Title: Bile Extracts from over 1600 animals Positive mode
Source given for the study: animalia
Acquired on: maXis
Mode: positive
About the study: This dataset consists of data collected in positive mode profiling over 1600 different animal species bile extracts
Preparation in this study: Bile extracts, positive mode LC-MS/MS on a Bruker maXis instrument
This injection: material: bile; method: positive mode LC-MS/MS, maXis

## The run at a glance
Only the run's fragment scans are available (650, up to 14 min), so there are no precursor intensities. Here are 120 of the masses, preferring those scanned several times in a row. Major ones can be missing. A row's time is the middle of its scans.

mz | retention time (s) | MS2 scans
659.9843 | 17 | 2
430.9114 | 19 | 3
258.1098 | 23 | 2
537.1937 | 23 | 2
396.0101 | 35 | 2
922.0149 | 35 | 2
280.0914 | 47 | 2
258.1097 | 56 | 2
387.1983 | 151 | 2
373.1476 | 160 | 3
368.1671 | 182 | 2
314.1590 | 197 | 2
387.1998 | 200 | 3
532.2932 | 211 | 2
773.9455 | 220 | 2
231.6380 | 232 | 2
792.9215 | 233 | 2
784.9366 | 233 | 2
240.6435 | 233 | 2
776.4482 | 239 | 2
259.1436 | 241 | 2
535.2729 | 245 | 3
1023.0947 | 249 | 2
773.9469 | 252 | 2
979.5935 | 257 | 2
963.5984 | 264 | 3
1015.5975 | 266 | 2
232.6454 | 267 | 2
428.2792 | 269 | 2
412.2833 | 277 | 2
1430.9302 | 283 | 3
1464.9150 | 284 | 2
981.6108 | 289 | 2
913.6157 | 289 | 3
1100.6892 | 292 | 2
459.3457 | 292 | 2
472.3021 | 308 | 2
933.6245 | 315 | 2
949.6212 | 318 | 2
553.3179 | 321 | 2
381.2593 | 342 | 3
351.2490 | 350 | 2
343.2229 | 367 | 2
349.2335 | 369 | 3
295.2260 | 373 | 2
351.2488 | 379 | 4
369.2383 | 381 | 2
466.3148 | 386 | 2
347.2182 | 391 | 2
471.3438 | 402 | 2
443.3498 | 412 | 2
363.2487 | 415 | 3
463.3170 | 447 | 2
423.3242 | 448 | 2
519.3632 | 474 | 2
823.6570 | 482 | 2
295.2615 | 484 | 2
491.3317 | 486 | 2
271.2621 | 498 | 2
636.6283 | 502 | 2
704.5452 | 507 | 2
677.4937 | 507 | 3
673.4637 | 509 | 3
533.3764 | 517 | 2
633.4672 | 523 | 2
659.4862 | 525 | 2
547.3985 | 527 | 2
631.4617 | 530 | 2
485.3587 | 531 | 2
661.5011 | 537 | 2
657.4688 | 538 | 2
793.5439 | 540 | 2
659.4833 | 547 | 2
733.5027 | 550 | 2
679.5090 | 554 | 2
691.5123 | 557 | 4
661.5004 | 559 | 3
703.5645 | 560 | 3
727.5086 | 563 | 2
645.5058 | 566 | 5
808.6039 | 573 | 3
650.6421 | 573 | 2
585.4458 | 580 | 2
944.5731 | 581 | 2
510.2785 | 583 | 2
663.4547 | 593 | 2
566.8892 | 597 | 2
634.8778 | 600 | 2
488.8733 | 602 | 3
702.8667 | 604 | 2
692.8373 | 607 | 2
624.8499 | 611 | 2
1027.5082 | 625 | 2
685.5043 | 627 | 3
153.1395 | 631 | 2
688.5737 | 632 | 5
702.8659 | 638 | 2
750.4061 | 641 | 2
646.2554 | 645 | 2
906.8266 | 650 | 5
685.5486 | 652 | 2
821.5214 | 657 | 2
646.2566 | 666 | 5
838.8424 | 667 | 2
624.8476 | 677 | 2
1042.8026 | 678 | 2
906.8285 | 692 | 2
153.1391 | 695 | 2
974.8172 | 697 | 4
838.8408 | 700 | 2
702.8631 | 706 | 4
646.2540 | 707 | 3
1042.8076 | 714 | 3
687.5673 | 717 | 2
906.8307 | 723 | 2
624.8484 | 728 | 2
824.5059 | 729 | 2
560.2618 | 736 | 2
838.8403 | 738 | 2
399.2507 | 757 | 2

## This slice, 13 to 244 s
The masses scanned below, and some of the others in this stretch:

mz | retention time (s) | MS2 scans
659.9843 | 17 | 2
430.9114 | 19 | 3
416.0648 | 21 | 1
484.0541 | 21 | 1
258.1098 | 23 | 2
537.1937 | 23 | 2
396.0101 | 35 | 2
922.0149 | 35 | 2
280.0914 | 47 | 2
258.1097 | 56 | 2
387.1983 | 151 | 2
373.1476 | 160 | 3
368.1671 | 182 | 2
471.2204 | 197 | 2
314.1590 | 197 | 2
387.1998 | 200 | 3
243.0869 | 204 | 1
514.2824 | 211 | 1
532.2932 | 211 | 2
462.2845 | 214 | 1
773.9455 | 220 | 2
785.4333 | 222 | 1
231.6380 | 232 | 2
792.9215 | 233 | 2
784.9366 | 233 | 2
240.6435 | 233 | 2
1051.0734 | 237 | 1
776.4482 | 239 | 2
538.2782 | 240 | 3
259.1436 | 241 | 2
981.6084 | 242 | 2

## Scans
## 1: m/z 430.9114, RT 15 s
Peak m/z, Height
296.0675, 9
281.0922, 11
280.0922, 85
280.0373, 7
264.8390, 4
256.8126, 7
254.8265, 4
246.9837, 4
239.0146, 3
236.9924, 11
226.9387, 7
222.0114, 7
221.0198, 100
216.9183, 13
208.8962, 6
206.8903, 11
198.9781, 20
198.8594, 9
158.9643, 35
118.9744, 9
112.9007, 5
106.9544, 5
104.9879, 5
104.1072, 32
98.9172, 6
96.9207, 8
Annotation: Reads as salt cluster ion. A better scan would help confirm this. (p = 0.93)

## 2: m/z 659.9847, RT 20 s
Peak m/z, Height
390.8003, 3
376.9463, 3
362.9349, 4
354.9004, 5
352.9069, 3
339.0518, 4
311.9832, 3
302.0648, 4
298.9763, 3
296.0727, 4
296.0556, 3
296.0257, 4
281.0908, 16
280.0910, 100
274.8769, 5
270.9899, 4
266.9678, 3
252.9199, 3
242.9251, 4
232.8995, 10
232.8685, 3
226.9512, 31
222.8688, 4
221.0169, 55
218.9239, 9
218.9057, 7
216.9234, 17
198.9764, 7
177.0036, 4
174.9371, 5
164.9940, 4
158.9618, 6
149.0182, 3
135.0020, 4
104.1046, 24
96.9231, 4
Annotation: Reads as inorganic or metal-containing ion. A better scan would help confirm this. (p = 0.76)

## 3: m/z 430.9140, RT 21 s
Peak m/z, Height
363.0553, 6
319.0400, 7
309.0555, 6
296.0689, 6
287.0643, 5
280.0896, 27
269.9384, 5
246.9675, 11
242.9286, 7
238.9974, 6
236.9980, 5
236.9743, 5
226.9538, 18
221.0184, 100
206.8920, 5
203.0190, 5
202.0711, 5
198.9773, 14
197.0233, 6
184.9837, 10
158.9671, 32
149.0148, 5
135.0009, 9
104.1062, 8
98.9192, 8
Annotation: Reads as salt cluster ion. A better scan would help confirm this. (p = 0.93)

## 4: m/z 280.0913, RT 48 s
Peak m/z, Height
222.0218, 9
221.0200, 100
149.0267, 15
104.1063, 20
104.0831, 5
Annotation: Fragments: 221.0200 C5H11NaO6P+, 104.1063 C5H14NO+. [M+Na]+ of C8H20NO6P: Glycero-3-phosphocholine, C[N+](C)(C)CCOP(=O)([O-])OCC(O)CO, or an isomer much like it. (p = 0.92). Likely class: Glycerophospholipids.
Chance of each structure for C8H20NO6P [M+Na]+: Glycero-3-phosphocholine, C[N+](C)(C)CCOP(=O)([O-])OCC(O)CO, p=45%; not listed, p=55%

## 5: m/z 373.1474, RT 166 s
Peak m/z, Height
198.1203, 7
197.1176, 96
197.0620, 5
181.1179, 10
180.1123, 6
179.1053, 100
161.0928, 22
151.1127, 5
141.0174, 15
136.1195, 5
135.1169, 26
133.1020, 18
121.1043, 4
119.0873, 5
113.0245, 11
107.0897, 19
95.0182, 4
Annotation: Assigned ions: 197.1176 C11H17O3+, 179.1053 C11H15O2+, 141.0174 C6H5O4+, 135.1169 C10H15+, 133.1020 C10H13+, 113.0245 C5H5O3+. C17H25O9+; most likely C17H24O9 as [M+H]+. No structure assigned. (p = 0.92).
Chance of each structure for C17H24O9 [M+H]+: CC1(C)CC(OC2OC(C(=O)O)C(O)C(O)C2O)CC2(C)OC(=O)C=C12 (in silico), p=16%; not listed, p=84%

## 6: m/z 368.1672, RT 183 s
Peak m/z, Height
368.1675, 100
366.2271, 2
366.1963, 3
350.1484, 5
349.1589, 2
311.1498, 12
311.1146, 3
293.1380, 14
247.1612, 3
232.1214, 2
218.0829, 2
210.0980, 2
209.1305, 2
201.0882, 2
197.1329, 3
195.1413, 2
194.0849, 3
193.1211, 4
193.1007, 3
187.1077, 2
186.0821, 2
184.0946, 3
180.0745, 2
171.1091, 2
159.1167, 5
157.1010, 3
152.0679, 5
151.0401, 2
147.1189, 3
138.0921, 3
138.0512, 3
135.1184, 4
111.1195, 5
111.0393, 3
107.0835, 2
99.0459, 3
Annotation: Neutral losses: C2H5NO2 to 293.1380. By mass alone: 159.1167 C12H15+, 157.1010 C12H13+, 138.0921 C8H12NO+.

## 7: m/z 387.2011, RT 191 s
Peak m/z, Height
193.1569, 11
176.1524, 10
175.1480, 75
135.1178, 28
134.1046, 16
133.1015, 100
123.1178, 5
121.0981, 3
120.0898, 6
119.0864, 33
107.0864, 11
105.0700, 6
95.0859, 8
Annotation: C19H31O8+; most likely C19H30O8 as [M+H]+. No structure assigned. (p = 0.80)

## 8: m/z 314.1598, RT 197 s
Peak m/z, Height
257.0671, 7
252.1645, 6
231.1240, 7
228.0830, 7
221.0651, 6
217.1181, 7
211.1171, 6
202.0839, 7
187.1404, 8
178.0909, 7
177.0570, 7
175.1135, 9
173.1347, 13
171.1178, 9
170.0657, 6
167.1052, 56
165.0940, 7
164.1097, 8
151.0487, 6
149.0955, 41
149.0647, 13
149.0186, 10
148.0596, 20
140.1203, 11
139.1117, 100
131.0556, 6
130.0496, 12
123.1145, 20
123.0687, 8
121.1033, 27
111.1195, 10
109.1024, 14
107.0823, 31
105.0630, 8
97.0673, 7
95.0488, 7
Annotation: Assigned ions: 167.1052 C10H15O2+, 149.0955 C10H13O+, 148.0596 C5H10NO4+, 139.1117 C9H15O+. C15H24NO6+; most likely C15H23NO6 as [M+H]+. No structure assigned. (p = 0.76)

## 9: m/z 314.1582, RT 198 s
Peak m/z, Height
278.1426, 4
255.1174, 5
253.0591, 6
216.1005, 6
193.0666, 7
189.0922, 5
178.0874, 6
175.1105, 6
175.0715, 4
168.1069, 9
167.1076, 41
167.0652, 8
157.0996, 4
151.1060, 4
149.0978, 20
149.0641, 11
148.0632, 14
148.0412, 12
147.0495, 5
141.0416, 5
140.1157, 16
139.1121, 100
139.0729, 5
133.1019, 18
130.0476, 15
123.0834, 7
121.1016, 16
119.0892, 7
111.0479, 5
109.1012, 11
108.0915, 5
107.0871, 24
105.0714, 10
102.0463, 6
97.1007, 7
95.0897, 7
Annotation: Fragments: 167.1076 C10H15O2+, 139.1121 C9H15O+, 133.1019 C10H13+. Composition C15H24NO6+; not identified further. (p = 0.96)

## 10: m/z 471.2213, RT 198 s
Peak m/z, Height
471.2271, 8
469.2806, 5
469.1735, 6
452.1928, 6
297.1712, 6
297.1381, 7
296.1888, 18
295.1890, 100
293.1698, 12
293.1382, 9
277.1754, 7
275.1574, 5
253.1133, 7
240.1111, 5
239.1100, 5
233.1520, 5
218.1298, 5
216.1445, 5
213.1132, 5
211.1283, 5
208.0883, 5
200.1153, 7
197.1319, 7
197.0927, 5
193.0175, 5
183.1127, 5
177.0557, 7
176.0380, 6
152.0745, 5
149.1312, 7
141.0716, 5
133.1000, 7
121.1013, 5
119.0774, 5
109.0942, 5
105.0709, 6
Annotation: Neutral losses: C6H8O6 to 295.1890. By mass alone: 121.1013 C9H13+, 105.0709 C8H9+.

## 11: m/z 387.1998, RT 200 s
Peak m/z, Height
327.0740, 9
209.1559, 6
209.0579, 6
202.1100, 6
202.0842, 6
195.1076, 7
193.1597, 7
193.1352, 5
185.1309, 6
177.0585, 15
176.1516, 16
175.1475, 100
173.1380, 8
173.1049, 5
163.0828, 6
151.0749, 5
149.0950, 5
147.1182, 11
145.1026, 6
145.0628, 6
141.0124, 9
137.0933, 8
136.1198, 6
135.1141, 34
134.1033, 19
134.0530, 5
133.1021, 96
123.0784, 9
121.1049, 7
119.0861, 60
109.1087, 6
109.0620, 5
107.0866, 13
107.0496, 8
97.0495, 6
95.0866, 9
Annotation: C19H31O8+; most likely C19H30O8 as [M+H]+. No structure assigned. A better scan would help confirm this. (p = 0.71)

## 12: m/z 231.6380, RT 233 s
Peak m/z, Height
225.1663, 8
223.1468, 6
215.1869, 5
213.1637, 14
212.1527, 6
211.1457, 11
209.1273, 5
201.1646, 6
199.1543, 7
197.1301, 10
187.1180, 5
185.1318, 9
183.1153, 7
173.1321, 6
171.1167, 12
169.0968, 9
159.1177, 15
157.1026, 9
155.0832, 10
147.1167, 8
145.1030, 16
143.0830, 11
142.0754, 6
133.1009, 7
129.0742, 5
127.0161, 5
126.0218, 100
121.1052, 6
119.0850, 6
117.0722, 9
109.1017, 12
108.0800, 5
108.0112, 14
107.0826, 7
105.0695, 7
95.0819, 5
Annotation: Not annotated.

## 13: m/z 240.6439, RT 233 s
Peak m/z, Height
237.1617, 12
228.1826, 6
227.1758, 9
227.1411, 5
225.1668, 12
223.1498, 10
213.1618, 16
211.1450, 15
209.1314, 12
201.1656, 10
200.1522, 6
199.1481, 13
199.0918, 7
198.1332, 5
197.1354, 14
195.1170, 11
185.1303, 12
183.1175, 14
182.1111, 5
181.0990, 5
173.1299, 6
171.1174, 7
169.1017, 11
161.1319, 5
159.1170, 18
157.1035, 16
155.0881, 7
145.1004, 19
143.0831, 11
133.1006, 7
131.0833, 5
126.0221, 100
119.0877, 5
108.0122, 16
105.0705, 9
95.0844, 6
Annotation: Not annotated.

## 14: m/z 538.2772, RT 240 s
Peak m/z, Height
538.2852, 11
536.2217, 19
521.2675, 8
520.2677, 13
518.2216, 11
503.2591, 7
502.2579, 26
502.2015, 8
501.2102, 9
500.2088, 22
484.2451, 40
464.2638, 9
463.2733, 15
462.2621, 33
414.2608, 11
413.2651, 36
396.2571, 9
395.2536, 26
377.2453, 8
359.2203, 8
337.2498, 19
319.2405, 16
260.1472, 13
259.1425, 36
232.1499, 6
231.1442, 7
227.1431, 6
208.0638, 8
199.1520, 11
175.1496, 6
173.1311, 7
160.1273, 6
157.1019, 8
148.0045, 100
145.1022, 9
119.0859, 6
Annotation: Assigned product ions: 520.2677 C26H43NNaO6S+, 462.2621 C24H41NNaO4S+, 413.2651 C24H38NaO4+, 199.1520 C12H23S+, 148.0045 C2H7NNaO3S+, 145.1022 C11H13+. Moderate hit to Taurocholic acid, CC(CCC(=O)NCCS(=O)(=O)O)C1CCC2C3C(O)CC4CC(O)CCC4(C)C3CC(O)C12C; C26H45NO7S as [M+Na]+. The formula is firmer than the structure. The spectrum does not separate it from CC(CCC(=O)NCCS(=O)(=O)O)C1C(O)CC2C3C(O)CC4CC(O)CCC4(C)C3CCC21C. Belongs to Lipids and lipid-like molecules / Steroids and steroid derivatives.

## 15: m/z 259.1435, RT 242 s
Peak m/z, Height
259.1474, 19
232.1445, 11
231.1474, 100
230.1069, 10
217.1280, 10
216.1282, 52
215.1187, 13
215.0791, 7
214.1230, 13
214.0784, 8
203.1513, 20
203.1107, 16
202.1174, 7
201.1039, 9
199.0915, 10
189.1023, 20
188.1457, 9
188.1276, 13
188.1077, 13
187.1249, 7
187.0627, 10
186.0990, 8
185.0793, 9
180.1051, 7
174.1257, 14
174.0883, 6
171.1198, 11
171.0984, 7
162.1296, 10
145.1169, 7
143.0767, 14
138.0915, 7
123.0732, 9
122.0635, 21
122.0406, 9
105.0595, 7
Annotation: Fragment formulas: 231.1474 C14H19N2O+, 215.1187 C13H15N2O+, 214.1230 C14H16NO+, 189.1023 C11H13N2O+. C15H19N2O2+; most likely C15H18N2O2 as [M+H]+. No structure assigned.

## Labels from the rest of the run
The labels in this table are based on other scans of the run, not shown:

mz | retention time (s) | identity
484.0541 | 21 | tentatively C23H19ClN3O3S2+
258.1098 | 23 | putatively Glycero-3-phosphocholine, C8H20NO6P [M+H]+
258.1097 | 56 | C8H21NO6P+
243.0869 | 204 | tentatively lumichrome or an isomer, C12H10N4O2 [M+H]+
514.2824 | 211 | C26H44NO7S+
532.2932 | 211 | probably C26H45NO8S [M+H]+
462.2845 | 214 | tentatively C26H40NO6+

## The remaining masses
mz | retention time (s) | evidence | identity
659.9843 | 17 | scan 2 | probably an inorganic or metal-containing ion
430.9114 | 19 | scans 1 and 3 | probably a salt cluster ion
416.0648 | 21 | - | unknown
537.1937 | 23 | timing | probably [2M+Na]+ of the molecule that gives 258.1098 (putatively Glycero-3-phosphocholine)
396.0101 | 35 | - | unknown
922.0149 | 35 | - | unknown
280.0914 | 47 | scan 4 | Glycero-3-phosphocholine or an isomer, C8H20NO6P [M+Na]+
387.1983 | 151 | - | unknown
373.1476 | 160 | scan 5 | probably C17H24O9 [M+H]+
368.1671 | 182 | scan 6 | unknown
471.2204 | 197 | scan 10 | unknown
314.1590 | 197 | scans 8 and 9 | probably C15H23NO6 [M+H]+
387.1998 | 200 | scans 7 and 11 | probably C19H30O8 [M+H]+
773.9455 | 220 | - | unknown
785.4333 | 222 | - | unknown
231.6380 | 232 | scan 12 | unknown
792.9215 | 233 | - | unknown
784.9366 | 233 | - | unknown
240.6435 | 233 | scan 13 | unknown
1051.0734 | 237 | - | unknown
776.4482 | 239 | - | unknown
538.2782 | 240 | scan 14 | tentatively Taurocholic acid or an isomer, C26H45NO7S [M+Na]+
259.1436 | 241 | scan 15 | probably C15H18N2O2 [M+H]+
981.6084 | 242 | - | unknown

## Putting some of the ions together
- At 23 s, 2 masses probably come from one molecule, putatively Glycero-3-phosphocholine (C8H20NO6P): 258.1098 [M+H]+ and 537.1937 [2M+Na]+.